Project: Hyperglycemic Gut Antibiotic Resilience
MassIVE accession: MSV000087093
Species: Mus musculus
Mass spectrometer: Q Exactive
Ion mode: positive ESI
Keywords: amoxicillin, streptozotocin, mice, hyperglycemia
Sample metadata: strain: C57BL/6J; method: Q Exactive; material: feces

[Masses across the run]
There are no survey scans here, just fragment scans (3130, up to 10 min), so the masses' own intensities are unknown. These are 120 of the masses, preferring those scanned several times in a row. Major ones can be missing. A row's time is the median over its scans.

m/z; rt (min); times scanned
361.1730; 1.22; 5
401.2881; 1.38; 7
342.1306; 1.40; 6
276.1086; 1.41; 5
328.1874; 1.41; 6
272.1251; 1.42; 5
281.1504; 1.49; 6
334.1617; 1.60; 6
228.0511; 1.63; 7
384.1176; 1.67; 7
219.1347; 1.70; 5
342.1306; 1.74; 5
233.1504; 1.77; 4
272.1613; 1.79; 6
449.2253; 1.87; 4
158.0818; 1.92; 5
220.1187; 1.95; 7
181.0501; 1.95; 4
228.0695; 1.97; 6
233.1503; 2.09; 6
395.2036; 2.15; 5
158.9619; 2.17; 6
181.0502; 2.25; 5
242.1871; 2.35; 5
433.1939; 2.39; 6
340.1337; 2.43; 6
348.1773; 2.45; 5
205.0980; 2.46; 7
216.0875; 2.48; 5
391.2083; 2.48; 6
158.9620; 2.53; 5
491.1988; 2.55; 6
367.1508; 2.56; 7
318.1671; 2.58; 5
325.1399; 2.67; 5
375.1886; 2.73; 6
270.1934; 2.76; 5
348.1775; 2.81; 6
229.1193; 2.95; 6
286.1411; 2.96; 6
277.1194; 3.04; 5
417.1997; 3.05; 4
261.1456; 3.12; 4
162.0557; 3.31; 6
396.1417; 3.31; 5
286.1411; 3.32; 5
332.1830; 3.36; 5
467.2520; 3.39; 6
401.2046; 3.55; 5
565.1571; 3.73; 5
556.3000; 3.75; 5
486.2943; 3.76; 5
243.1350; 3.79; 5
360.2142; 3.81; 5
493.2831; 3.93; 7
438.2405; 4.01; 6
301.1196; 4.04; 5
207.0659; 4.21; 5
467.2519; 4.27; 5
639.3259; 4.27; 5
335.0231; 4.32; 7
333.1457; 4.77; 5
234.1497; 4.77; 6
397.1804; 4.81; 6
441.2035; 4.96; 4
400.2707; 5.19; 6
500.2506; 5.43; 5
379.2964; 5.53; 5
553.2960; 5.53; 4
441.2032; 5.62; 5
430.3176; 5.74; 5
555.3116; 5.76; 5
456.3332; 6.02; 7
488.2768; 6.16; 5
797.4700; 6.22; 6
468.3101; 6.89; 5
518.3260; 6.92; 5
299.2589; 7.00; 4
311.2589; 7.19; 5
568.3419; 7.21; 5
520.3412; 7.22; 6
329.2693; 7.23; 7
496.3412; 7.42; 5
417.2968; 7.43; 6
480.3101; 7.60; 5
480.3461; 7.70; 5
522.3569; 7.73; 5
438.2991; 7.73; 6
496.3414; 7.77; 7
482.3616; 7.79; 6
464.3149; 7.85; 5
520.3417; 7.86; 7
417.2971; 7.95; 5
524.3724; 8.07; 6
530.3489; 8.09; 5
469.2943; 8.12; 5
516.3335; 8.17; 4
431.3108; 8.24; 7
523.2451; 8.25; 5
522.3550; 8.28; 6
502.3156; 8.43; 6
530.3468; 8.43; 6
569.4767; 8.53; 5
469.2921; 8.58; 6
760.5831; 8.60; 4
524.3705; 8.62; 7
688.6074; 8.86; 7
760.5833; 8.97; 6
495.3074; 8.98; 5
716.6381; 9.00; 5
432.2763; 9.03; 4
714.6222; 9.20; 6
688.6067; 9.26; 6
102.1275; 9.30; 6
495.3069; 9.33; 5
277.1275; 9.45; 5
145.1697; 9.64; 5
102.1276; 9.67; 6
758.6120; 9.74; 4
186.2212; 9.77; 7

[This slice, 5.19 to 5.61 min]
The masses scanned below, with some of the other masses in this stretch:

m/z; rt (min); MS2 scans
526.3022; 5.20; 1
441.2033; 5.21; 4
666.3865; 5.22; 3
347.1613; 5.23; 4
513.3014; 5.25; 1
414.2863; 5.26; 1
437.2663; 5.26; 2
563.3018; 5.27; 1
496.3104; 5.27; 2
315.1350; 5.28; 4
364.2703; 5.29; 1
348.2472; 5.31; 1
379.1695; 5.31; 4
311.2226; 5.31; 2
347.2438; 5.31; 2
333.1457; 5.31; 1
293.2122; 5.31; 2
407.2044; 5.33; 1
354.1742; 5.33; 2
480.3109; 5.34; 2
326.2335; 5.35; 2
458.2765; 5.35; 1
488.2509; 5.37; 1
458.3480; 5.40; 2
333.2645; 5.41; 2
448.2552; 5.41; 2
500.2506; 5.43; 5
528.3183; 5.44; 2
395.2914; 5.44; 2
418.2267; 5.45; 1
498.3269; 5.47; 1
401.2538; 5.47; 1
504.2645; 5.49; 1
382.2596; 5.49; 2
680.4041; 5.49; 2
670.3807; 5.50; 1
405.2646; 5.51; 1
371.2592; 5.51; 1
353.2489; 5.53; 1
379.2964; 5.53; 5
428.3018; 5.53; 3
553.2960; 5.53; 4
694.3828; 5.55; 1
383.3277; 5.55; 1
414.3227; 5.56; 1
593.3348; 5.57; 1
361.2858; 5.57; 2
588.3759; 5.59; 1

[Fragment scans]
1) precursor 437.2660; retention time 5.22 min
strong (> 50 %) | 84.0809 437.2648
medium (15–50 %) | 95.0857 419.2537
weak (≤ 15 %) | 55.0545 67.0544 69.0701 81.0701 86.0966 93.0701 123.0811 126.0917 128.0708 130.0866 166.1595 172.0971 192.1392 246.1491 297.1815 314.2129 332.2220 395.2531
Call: Best ion formula, uncertain: C23H37N2O6+. Estimated probability 0.83.
Assigned peaks: 437.2648: C23H37N2O6+ (precursor) | 419.2537: C23H35N2O5+ loss of H2O | 395.2531: C21H35N2O5+ loss of C2H2O | 332.2220: C20H30NO3+ | 314.2129: C20H28NO2+ | 297.1815: C15H25N2O4+ | 246.1491: C15H20NO2+ | 192.1392: C12H18NO+ | 172.0971: C8H14NO3+ | 166.1595: C11H20N+ | 130.0866: C6H12NO2+ | 128.0708: C6H10NO2+ | 126.0917: C7H12NO+ | 123.0811: C8H11O+ | 95.0857: C7H11+ | 93.0701: C7H9+ | 86.0966: C5H12N+ | 84.0809: C5H10N+ | 81.0701: C6H9+ | 69.0701: C5H9+ | 67.0544: C5H7+ | 55.0545: C4H7+

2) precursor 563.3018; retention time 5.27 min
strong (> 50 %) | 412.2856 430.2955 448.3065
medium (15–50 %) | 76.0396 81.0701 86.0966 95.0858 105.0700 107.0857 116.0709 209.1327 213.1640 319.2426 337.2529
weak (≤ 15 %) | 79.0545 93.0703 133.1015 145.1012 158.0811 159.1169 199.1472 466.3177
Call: Composition C26H47N2O9S+; not identified further. Estimated probability 0.94.
Assigned peaks: 466.3177: C26H44NO6+ loss of H3NO3S | 213.1640: C16H21+ | 159.1169: C12H15+ | 158.0811: C7H12NO3+ | 145.1012: C11H13+ | 133.1015: C10H13+ | 116.0709: C5H10NO2+ | 107.0857: C8H11+ | 105.0700: C8H9+ | 95.0858: C7H11+ | 93.0703: C7H9+ | 86.0966: C5H12N+ | 81.0701: C6H9+ | 79.0545: C6H7+ | 76.0396: C2H6NO2+

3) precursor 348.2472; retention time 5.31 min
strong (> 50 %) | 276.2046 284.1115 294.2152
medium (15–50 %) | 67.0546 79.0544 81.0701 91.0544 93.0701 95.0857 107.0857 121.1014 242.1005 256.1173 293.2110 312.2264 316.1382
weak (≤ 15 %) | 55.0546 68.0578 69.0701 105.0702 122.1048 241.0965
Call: Composition C18H35O6+; not identified further. What was isolated is the M+1 isotope of that ion.

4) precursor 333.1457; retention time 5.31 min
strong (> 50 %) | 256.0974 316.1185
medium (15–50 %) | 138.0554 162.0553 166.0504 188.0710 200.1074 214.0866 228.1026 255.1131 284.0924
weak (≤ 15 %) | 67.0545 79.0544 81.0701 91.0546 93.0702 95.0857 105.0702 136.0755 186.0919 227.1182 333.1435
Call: Composition C17H21N2O5+; not identified further. Estimated probability 0.98.
Assigned peaks: 333.1435: C17H21N2O5+ (precursor) | 316.1185: C17H18NO5+ loss of NH3 | 284.0924: C16H14NO4+ | 256.0974: C15H14NO3+ loss of C2H7NO2 | 255.1131: C15H15N2O2+ loss of C2H6O3 | 228.1026: C14H14NO2+ | 227.1182: C14H15N2O+ | 214.0866: C13H12NO2+ | 200.1074: C13H14NO+ | 188.0710: C11H10NO2+ | 186.0919: C12H12NO+ | 166.0504: C8H8NO3+ | 162.0553: C9H8NO2+ | 138.0554: C7H8NO2+ | 136.0755: C8H10NO+ | 105.0702: C8H9+ | 95.0857: C7H11+ | 93.0702: C7H9+ | 91.0546: C7H7+ | 81.0701: C6H9+ | 79.0544: C6H7+ | 67.0545: C5H7+

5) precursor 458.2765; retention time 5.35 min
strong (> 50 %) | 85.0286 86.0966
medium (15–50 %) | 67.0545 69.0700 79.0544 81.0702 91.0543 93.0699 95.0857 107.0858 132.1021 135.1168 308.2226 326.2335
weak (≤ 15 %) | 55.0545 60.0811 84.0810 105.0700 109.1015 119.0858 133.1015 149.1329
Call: Composition C23H40NO8+; not identified further. Estimated probability 0.98. Class: Carboxylic acids and derivatives.
Assigned peaks: 326.2335: C18H32NO4+ | 308.2226: C18H30NO3+ | 149.1329: C11H17+ | 135.1168: C10H15+ | 133.1015: C10H13+ | 132.1021: C6H14NO2+ | 119.0858: C9H11+ | 109.1015: C8H13+ | 107.0858: C8H11+ | 105.0700: C8H9+ | 95.0857: C7H11+ | 93.0699: C7H9+ | 91.0543: C7H7+ | 86.0966: C5H12N+ | 85.0286: C4H5O2+ | 84.0810: C5H10N+ | 81.0702: C6H9+ | 79.0544: C6H7+ | 69.0700: C5H9+ | 67.0545: C5H7+ | 60.0811: C3H10N+ | 55.0545: C4H7+

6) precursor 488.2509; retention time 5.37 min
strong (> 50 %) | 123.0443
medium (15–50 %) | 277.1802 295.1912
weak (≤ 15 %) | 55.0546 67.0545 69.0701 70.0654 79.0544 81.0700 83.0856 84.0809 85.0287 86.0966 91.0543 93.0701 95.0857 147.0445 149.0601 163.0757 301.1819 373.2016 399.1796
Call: C23H38NO10+; most likely C23H34O10 as [M+NH4]+. No structure assigned. Estimated probability 0.98.
Assigned peaks: 399.1796: C23H27O6+ | 373.2016: C22H29O5+ | 295.1912: C17H27O4+ | 277.1802: C17H25O3+ | 163.0757: C10H11O2+ | 149.0601: C9H9O2+ | 147.0445: C9H7O2+ | 123.0443: C7H7O2+ | 95.0857: C7H11+ | 93.0701: C7H9+ | 91.0543: C7H7+ | 85.0287: C4H5O2+ | 83.0856: C6H11+ | 81.0700: C6H9+ | 79.0544: C6H7+ | 69.0701: C5H9+ | 67.0545: C5H7+ | 55.0546: C4H7+
Possible structures for C23H34O10 [M+NH4]+ (probability): O=C(O)CCCCCCCCCCc1cc(O)cc(OC2OC(C(=O)O)C(O)C(O)C2O)c1 (in silico) 0.11 | not listed 0.89

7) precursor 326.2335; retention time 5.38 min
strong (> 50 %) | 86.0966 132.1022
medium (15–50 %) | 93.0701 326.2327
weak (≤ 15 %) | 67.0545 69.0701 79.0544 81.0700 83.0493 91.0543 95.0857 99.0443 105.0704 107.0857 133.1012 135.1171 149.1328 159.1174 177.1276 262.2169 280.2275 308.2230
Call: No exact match. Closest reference: JA-L-Ile, CCC=CCC1C(=O)CCC1CC(=O)NC(C(=O)O)C(C)CC ([M+H]+ 324.2169), shifted by +2.0157 (+H2). Likely C18H31NO4, observed as [M+H]+. The formula is firmer than the structure.
Assigned peaks: 326.2327: C18H32NO4+ (precursor) | 308.2230: C18H30NO3+ loss of H2O | 280.2275: C17H30NO2+ loss of CH2O2 | 262.2169: C17H28NO+ loss of CH2O2 + H2O | 177.1276: C12H17O+ | 149.1328: C11H17+ | 135.1171: C10H15+ | 133.1012: C10H13+ | 132.1022: C6H14NO2+ | 107.0857: C8H11+ | 105.0704: C8H9+ | 95.0857: C7H11+ | 93.0701: C7H9+ | 91.0543: C7H7+ | 86.0966: C5H12N+ | 83.0493: C5H7O+ | 81.0700: C6H9+ | 79.0544: C6H7+ | 69.0701: C5H9+ | 67.0545: C5H7+

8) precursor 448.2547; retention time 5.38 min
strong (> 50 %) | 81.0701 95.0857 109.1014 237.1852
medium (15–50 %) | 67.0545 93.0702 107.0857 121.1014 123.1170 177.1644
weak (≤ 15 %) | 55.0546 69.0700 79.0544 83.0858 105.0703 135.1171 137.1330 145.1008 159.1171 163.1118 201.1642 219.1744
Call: C21H38NO9+; most likely C21H34O9 as [M+NH4]+. No structure assigned. Estimated probability 0.97.
Assigned peaks: 237.1852: C15H25O2+ | 219.1744: C15H23O+ | 201.1642: C15H21+ | 177.1644: C13H21+ | 163.1118: C11H15O+ | 159.1171: C12H15+ | 145.1008: C11H13+ | 137.1330: C10H17+ | 135.1171: C10H15+ | 123.1170: C9H15+ | 121.1014: C9H13+ | 109.1014: C8H13+ | 107.0857: C8H11+ | 105.0703: C8H9+ | 95.0857: C7H11+ | 93.0702: C7H9+ | 83.0858: C6H11+ | 81.0701: C6H9+ | 79.0544: C6H7+ | 69.0700: C5H9+ | 67.0545: C5H7+ | 55.0546: C4H7+

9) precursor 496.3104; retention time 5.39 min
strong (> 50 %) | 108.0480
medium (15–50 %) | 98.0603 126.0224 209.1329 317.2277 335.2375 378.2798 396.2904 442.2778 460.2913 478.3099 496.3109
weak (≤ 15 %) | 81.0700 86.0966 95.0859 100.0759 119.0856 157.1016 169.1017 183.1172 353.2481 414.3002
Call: C27H46NO5S+; most likely C27H45NO5S as [M+H]+. No structure assigned. Estimated probability 0.77. Class: Steroids and steroid derivatives.
Assigned peaks: 496.3109: C27H46NO5S+ (precursor) | 460.2913: C27H42NO3S+ loss of 2 H2O | 442.2778: C27H40NO2S+ loss of 3 H2O | 414.3002: C26H40NO3+ | 396.2904: C26H38NO2+ | 378.2798: C26H36NO+ | 353.2481: C24H33O2+ | 335.2375: C24H31O+ | 317.2277: C24H29+ | 209.1329: C16H17+ | 183.1172: C14H15+ | 169.1017: C13H13+ | 157.1016: C12H13+ | 126.0224: C2H8NO3S+ | 119.0856: C9H11+ | 108.0480: C3H10NOS+ | 100.0759: C5H10NO+ | 98.0603: C5H8NO+ | 95.0859: C7H11+ | 86.0966: C5H12N+ | 81.0700: C6H9+
Possible structures for C27H45NO5S [M+H]+ (probability): CC(CCC(=O)NCCS(C)=O)C1CCC2C3C(=O)CC4CC(O)CCC4(C)C3CC(O)C12C 0.42 | not listed 0.58

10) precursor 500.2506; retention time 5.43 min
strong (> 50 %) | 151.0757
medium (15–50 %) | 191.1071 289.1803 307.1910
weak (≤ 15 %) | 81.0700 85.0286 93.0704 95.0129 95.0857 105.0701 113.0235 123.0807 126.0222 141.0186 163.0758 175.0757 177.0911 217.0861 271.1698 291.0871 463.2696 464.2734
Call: C24H38NO10+; most likely C24H34O10 as [M+NH4]+. No structure assigned. Estimated probability 0.96.
Assigned peaks: 307.1910: C18H27O4+ | 289.1803: C18H25O3+ | 271.1698: C18H23O2+ | 217.0861: C13H13O3+ | 191.1071: C12H15O2+ | 177.0911: C11H13O2+ | 175.0757: C11H11O2+ | 163.0758: C10H11O2+ | 151.0757: C9H11O2+ | 141.0186: C6H5O4+ | 123.0807: C8H11O+ | 95.0857: C7H11+ | 95.0129: C5H3O2+ | 85.0286: C4H5O2+

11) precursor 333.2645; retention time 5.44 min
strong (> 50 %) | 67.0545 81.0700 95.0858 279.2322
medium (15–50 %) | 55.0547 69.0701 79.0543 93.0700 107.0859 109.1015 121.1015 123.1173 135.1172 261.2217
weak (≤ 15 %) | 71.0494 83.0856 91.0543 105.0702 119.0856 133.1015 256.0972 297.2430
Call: C18H37O5+; most likely C18H36O5 as [M+H]+. No structure assigned. Estimated probability 0.98. Class: Fatty Acyls.
Assigned peaks: 297.2430: C18H33O3+ loss of 2 H2O | 279.2322: C18H31O2+ loss of 3 H2O | 261.2217: C18H29O+ | 135.1172: C10H15+ | 133.1015: C10H13+ | 123.1173: C9H15+ | 121.1015: C9H13+ | 119.0856: C9H11+ | 109.1015: C8H13+ | 107.0859: C8H11+ | 105.0702: C8H9+ | 95.0858: C7H11+ | 93.0700: C7H9+ | 91.0543: C7H7+ | 83.0856: C6H11+ | 81.0700: C6H9+ | 79.0543: C6H7+ | 71.0494: C4H7O+ | 69.0701: C5H9+ | 67.0545: C5H7+ | 55.0547: C4H7+
Possible structures for C18H36O5 [M+H]+ (probability): CCCCCC(O)C(O)CC(O)CCCCCCCCC(=O)O (in silico) 0.05 | 9,10,13-trihydroxystearic acid, CCCCCC(O)CCC(O)C(O)CCCCCCCC(=O)O 0.04 | 9,12,13-trihydroxyoctadecanoic acid, CCCCCC(O)C(O)CCC(O)CCCCCCCC(=O)O (in silico) 0.03 | not listed 0.88

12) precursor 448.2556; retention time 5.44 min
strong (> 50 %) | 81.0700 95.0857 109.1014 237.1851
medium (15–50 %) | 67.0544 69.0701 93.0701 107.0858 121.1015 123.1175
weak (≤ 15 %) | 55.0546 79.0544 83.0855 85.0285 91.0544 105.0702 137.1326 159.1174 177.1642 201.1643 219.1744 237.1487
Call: C21H38NO9+; most likely C21H34O9 as [M+NH4]+. No structure assigned. Estimated probability 0.97.
Assigned peaks: 237.1851: C15H25O2+ | 237.1487: C14H21O3+ | 219.1744: C15H23O+ | 201.1643: C15H21+ | 177.1642: C13H21+ | 159.1174: C12H15+ | 137.1326: C10H17+ | 123.1175: C9H15+ | 121.1015: C9H13+ | 109.1014: C8H13+ | 107.0858: C8H11+ | 105.0702: C8H9+ | 95.0857: C7H11+ | 93.0701: C7H9+ | 91.0544: C7H7+ | 85.0285: C4H5O2+ | 83.0855: C6H11+ | 81.0700: C6H9+ | 79.0544: C6H7+ | 69.0701: C5H9+ | 67.0544: C5H7+ | 55.0546: C4H7+

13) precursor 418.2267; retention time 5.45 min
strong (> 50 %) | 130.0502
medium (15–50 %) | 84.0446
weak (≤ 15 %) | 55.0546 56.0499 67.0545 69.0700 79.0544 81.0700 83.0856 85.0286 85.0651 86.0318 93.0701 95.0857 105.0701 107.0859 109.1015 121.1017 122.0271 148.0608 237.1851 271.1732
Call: Formula candidates: C20H36NO6S+, score 0.75. If C20H36NO6S+: fragments: 271.1732 C15H27O2S+, 237.1851 C15H25O2+, 130.0502 C5H8NO3+, 122.0271 C3H8NO2S+, 121.1017 C9H13+, 109.1015 C8H13+, 107.0859 C8H11+, 95.0857 C7H11+, 93.0701 C7H9+, 85.0651 C5H9O+, 85.0286 C4H5O2+, 84.0446 C4H6NO+, 81.0700 C6H9+, 69.0700 C5H9+, 67.0545 C5H7+, 56.0499 C3H6N+, 55.0546 C4H7+.

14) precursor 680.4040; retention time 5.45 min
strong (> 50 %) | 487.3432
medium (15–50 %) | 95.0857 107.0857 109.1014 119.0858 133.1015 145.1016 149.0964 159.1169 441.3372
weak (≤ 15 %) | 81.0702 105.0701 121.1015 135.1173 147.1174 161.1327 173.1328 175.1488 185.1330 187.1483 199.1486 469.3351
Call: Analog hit: 3-(Hexopyranosyloxy)-2,6,23-trihydroxyolean-12-en-28-oic acid | CC1(C)CCC2(C(=O)O)CCC3(C)C(=CCC4C5(C)CC(O)C(OC6OC(CO)C(O)C(O)C6O)C(C)(CO)C5C(O)CC43C)C2C1 | [M+NH4]+ | delta -4.0313 | -H4. So [M+NH4]+ of C36H54O11. The formula is firmer than the structure.
Assigned peaks: 487.3432: C30H47O5+ | 469.3351: C33H43NO+• | 441.3372: C29H45O3+ | 199.1486: C15H19+ | 187.1483: C14H19+ | 185.1330: C14H17+ | 175.1488: C13H19+ | 173.1328: C13H17+ | 161.1327: C12H17+ | 159.1169: C12H15+ | 147.1174: C11H15+ | 145.1016: C11H13+ | 135.1173: C10H15+ | 133.1015: C10H13+ | 121.1015: C9H13+ | 119.0858: C9H11+ | 109.1014: C8H13+ | 107.0857: C8H11+ | 105.0701: C8H9+ | 95.0857: C7H11+ | 81.0702: C6H9+

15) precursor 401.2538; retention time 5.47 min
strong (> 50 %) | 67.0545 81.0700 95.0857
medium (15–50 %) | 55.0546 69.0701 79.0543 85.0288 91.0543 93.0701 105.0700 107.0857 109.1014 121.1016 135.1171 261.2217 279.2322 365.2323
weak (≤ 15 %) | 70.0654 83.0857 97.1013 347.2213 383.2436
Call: Formula only (level 4): C21H36O7, [M+H]+.
Assigned peaks: 383.2436: C21H35O6+ loss of H2O | 365.2323: C21H33O5+ loss of 2 H2O | 347.2213: C21H31O4+ loss of 3 H2O | 279.2322: C18H31O2+ | 261.2217: C18H29O+ | 135.1171: C10H15+ | 121.1016: C9H13+ | 109.1014: C8H13+ | 107.0857: C8H11+ | 105.0700: C8H9+ | 97.1013: C7H13+ | 95.0857: C7H11+ | 93.0701: C7H9+ | 91.0543: C7H7+ | 85.0288: C4H5O2+ | 83.0857: C6H11+ | 81.0700: C6H9+ | 79.0543: C6H7+ | 69.0701: C5H9+ | 67.0545: C5H7+ | 55.0546: C4H7+

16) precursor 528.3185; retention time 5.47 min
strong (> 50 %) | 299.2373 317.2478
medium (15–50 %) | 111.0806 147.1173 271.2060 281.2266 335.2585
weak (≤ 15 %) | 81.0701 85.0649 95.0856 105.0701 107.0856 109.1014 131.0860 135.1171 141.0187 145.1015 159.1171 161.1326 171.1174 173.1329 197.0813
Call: C27H46NO9+; most likely C27H42O9 as [M+NH4]+. No structure assigned. Estimated probability 0.98.
Assigned peaks: 335.2585: C21H35O3+ | 317.2478: C21H33O2+ | 299.2373: C21H31O+ | 281.2266: C21H29+ | 271.2060: C19H27O+ | 197.0813: C10H13O4+ | 173.1329: C13H17+ | 171.1174: C13H15+ | 161.1326: C12H17+ | 159.1171: C12H15+ | 147.1173: C11H15+ | 145.1015: C11H13+ | 141.0187: C6H5O4+ | 135.1171: C10H15+ | 131.0860: C10H11+ | 111.0806: C7H11O+ | 109.1014: C8H13+ | 107.0856: C8H11+ | 105.0701: C8H9+ | 95.0856: C7H11+ | 85.0649: C5H9O+ | 81.0701: C6H9+
Possible structures for C27H42O9 [M+NH4]+ (probability): 17alpha-hydroxypregnanolone glucuronide, CC(=O)C1(O)CCC2C3CCC4CC(OC5OC(C(=O)O)C(O)C(O)C5O)CCC4(C)C3CCC21C 0.10 | not listed 0.90

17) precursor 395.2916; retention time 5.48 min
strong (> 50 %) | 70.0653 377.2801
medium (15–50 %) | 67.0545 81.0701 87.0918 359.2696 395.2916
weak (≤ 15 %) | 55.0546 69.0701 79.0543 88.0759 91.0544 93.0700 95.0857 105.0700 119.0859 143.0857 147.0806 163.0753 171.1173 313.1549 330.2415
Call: Composition C22H39N2O4+; not identified further. Estimated probability 0.97.
Assigned peaks: 395.2916: C22H39N2O4+ (precursor) | 377.2801: C22H37N2O3+ loss of H2O | 359.2696: C22H35N2O2+ loss of 2 H2O | 171.1173: C13H15+ | 163.0753: C10H11O2+ | 147.0806: C10H11O+ | 143.0857: C11H11+ | 119.0859: C9H11+ | 105.0700: C8H9+ | 95.0857: C7H11+ | 93.0700: C7H9+ | 91.0544: C7H7+ | 88.0759: C4H10NO+ | 87.0918: C4H11N2+ | 81.0701: C6H9+ | 79.0543: C6H7+ | 70.0653: C4H8N+ | 69.0701: C5H9+ | 67.0545: C5H7+ | 55.0546: C4H7+

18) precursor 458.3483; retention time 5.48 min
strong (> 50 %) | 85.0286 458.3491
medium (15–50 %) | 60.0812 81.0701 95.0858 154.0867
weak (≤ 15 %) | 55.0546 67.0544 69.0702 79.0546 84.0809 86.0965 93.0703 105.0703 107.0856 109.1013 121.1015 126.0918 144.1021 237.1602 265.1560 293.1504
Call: Lipid: CAR 18:1;O2 (C25H47NO6, [M+H]+). Only the carbons, unsaturation and extra oxygens of the chain are known.
Assigned peaks: 458.3491: C25H48NO6+ (precursor) | 154.0867: C8H12NO2+ | 144.1021: C7H14NO2+ | 126.0918: C7H12NO+ | 121.1015: C9H13+ | 109.1013: C8H13+ | 107.0856: C8H11+ | 105.0703: C8H9+ | 95.0858: C7H11+ | 93.0703: C7H9+ | 86.0965: C5H12N+ | 85.0286: C4H5O2+ | 84.0809: C5H10N+ | 81.0701: C6H9+ | 79.0546: C6H7+ | 69.0702: C5H9+ | 67.0544: C5H7+ | 60.0812: C3H10N+ | 55.0546: C4H7+

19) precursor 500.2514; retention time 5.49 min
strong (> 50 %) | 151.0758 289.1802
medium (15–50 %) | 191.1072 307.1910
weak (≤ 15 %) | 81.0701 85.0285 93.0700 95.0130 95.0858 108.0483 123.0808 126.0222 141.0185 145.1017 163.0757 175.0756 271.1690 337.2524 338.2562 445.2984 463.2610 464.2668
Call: C24H38NO10+; most likely C24H34O10 as [M+NH4]+. No structure assigned. Estimated probability 0.96.
Assigned peaks: 307.1910: C18H27O4+ | 289.1802: C18H25O3+ | 271.1690: C18H23O2+ | 191.1072: C12H15O2+ | 175.0756: C11H11O2+ | 163.0757: C10H11O2+ | 151.0758: C9H11O2+ | 145.1017: C11H13+ | 141.0185: C6H5O4+ | 123.0808: C8H11O+ | 95.0858: C7H11+ | 95.0130: C5H3O2+ | 93.0700: C7H9+ | 85.0285: C4H5O2+ | 81.0701: C6H9+

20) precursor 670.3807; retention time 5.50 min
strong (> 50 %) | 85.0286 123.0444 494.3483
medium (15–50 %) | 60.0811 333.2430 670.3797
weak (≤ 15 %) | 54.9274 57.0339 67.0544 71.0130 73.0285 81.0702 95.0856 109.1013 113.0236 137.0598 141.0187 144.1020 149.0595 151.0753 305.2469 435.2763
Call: C34H56NO12+; most likely C34H55NO12 as [M+H]+. No structure assigned. Estimated probability 0.92. Class: Fatty Acyls.
Assigned peaks: 670.3797: C34H56NO12+ (precursor) | 494.3483: C28H48NO6+ | 333.2430: C21H33O3+ | 144.1020: C7H14NO2+ | 123.0444: C7H7O2+ | 95.0856: C7H11+ | 85.0286: C4H5O2+ | 60.0811: C3H10N+ | 57.0339: C3H5O+
Possible structures for C34H55NO12 [M+H]+ (probability): C[N+](C)(C)CC(CC(=O)[O-])OC(=O)CCCCCCCCCCCCCCc1cc(O)cc(OC2OC(C(=O)O)C(O)C(O)C2O)c1 (in silico) 0.22 | not listed 0.78

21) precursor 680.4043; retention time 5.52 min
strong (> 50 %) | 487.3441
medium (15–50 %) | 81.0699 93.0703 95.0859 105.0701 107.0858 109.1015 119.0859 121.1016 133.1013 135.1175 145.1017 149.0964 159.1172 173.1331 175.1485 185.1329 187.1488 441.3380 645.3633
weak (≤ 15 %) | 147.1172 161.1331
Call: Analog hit: Ilexhainanoside D | CC1(C)CCC2(C(=O)OC3OC(CO)C(O)C(O)C3O)CCC3(C)C(=CCC4C5(C)CCC(O)C(C)(C(=O)O)C5CCC43C)C2C1O | [M+NH4]+ | delta -2.0157 | -H2. That gives C36H54O11 ([M+NH4]+). The formula is firmer than the structure.
Assigned peaks: 187.1488: C14H19+ | 185.1329: C14H17+ | 175.1485: C13H19+ | 173.1331: C13H17+ | 161.1331: C12H17+ | 159.1172: C12H15+ | 147.1172: C11H15+ | 145.1017: C11H13+ | 135.1175: C10H15+ | 133.1013: C10H13+ | 121.1016: C9H13+ | 119.0859: C9H11+ | 109.1015: C8H13+ | 107.0858: C8H11+ | 105.0701: C8H9+ | 95.0859: C7H11+ | 93.0703: C7H9+ | 81.0699: C6H9+

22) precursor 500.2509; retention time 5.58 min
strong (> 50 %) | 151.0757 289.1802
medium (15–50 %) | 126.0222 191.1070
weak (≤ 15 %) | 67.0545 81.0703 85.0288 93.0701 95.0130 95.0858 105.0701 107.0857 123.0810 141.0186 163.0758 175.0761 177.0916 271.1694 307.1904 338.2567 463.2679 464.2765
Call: C24H38NO10+; most likely C24H34O10 as [M+NH4]+. No structure assigned. Estimated probability 0.97.
Assigned peaks: 307.1904: C18H27O4+ | 289.1802: C18H25O3+ | 271.1694: C18H23O2+ | 191.1070: C12H15O2+ | 177.0916: C11H13O2+ | 175.0761: C11H11O2+ | 163.0758: C10H11O2+ | 151.0757: C9H11O2+ | 141.0186: C6H5O4+ | 123.0810: C8H11O+ | 107.0857: C8H11+ | 105.0701: C8H9+ | 95.0858: C7H11+ | 95.0130: C5H3O2+ | 93.0701: C7H9+ | 85.0288: C4H5O2+ | 81.0703: C6H9+ | 67.0545: C5H7+

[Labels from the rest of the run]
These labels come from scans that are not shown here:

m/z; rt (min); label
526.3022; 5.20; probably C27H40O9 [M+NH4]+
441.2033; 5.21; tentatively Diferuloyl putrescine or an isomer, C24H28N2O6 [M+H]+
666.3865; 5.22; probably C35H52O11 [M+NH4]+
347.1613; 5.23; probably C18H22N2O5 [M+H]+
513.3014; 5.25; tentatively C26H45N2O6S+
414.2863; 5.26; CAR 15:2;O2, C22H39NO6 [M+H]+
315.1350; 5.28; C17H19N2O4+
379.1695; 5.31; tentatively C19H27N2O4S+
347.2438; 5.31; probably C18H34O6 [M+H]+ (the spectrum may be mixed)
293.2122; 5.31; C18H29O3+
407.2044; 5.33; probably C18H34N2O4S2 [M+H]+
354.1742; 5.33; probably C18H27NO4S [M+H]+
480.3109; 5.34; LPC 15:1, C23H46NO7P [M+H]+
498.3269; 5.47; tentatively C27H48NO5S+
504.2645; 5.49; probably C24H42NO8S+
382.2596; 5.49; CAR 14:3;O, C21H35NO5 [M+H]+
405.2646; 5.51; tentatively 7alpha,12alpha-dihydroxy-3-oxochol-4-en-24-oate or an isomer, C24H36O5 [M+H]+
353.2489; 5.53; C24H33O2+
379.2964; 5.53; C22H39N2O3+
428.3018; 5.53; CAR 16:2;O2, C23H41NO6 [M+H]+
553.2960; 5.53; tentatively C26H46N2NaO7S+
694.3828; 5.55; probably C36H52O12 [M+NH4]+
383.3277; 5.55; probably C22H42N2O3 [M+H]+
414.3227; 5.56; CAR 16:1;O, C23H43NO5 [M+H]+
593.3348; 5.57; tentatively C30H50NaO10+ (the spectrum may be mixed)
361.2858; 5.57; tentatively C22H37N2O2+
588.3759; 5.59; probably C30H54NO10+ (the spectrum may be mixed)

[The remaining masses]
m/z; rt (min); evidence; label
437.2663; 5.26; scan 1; tentatively C23H37N2O6+
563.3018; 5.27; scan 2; C26H47N2O9S+
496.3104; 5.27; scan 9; probably C27H45NO5S [M+H]+
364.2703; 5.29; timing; probably [M+NH4]+ of the molecule that gives 347.2438 (C18H34O6)
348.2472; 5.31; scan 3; perhaps an isotope peak of C18H35O6+
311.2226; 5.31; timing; probably [M+H-2H2O]+ of the molecule that gives 347.2438 (C18H34O6)
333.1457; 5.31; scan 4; C17H21N2O5+
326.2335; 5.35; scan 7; probably C18H31NO4 [M+H]+
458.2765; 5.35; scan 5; C23H40NO8+
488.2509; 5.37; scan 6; probably C23H34O10 [M+NH4]+
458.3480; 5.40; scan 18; CAR 18:1;O2, C25H47NO6 [M+H]+
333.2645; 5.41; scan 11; probably C18H36O5 [M+H]+
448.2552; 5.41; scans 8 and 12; probably C21H34O9 [M+NH4]+
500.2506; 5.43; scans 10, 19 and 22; probably C24H34O10 [M+NH4]+
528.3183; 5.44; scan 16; probably C27H42O9 [M+NH4]+
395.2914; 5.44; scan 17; C22H39N2O4+
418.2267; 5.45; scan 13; unlabelled
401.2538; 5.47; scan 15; probably C21H36O7 [M+H]+
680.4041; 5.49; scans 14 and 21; probably C36H54O11 [M+NH4]+
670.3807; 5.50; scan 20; probably C34H55NO12 [M+H]+
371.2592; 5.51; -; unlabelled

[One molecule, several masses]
- At 5.31 min, 3 masses probably come from one molecule, C18H34O6: 347.2438 [M+H]+, 364.2703 [M+NH4]+ and 311.2226 [M+H-2H2O]+.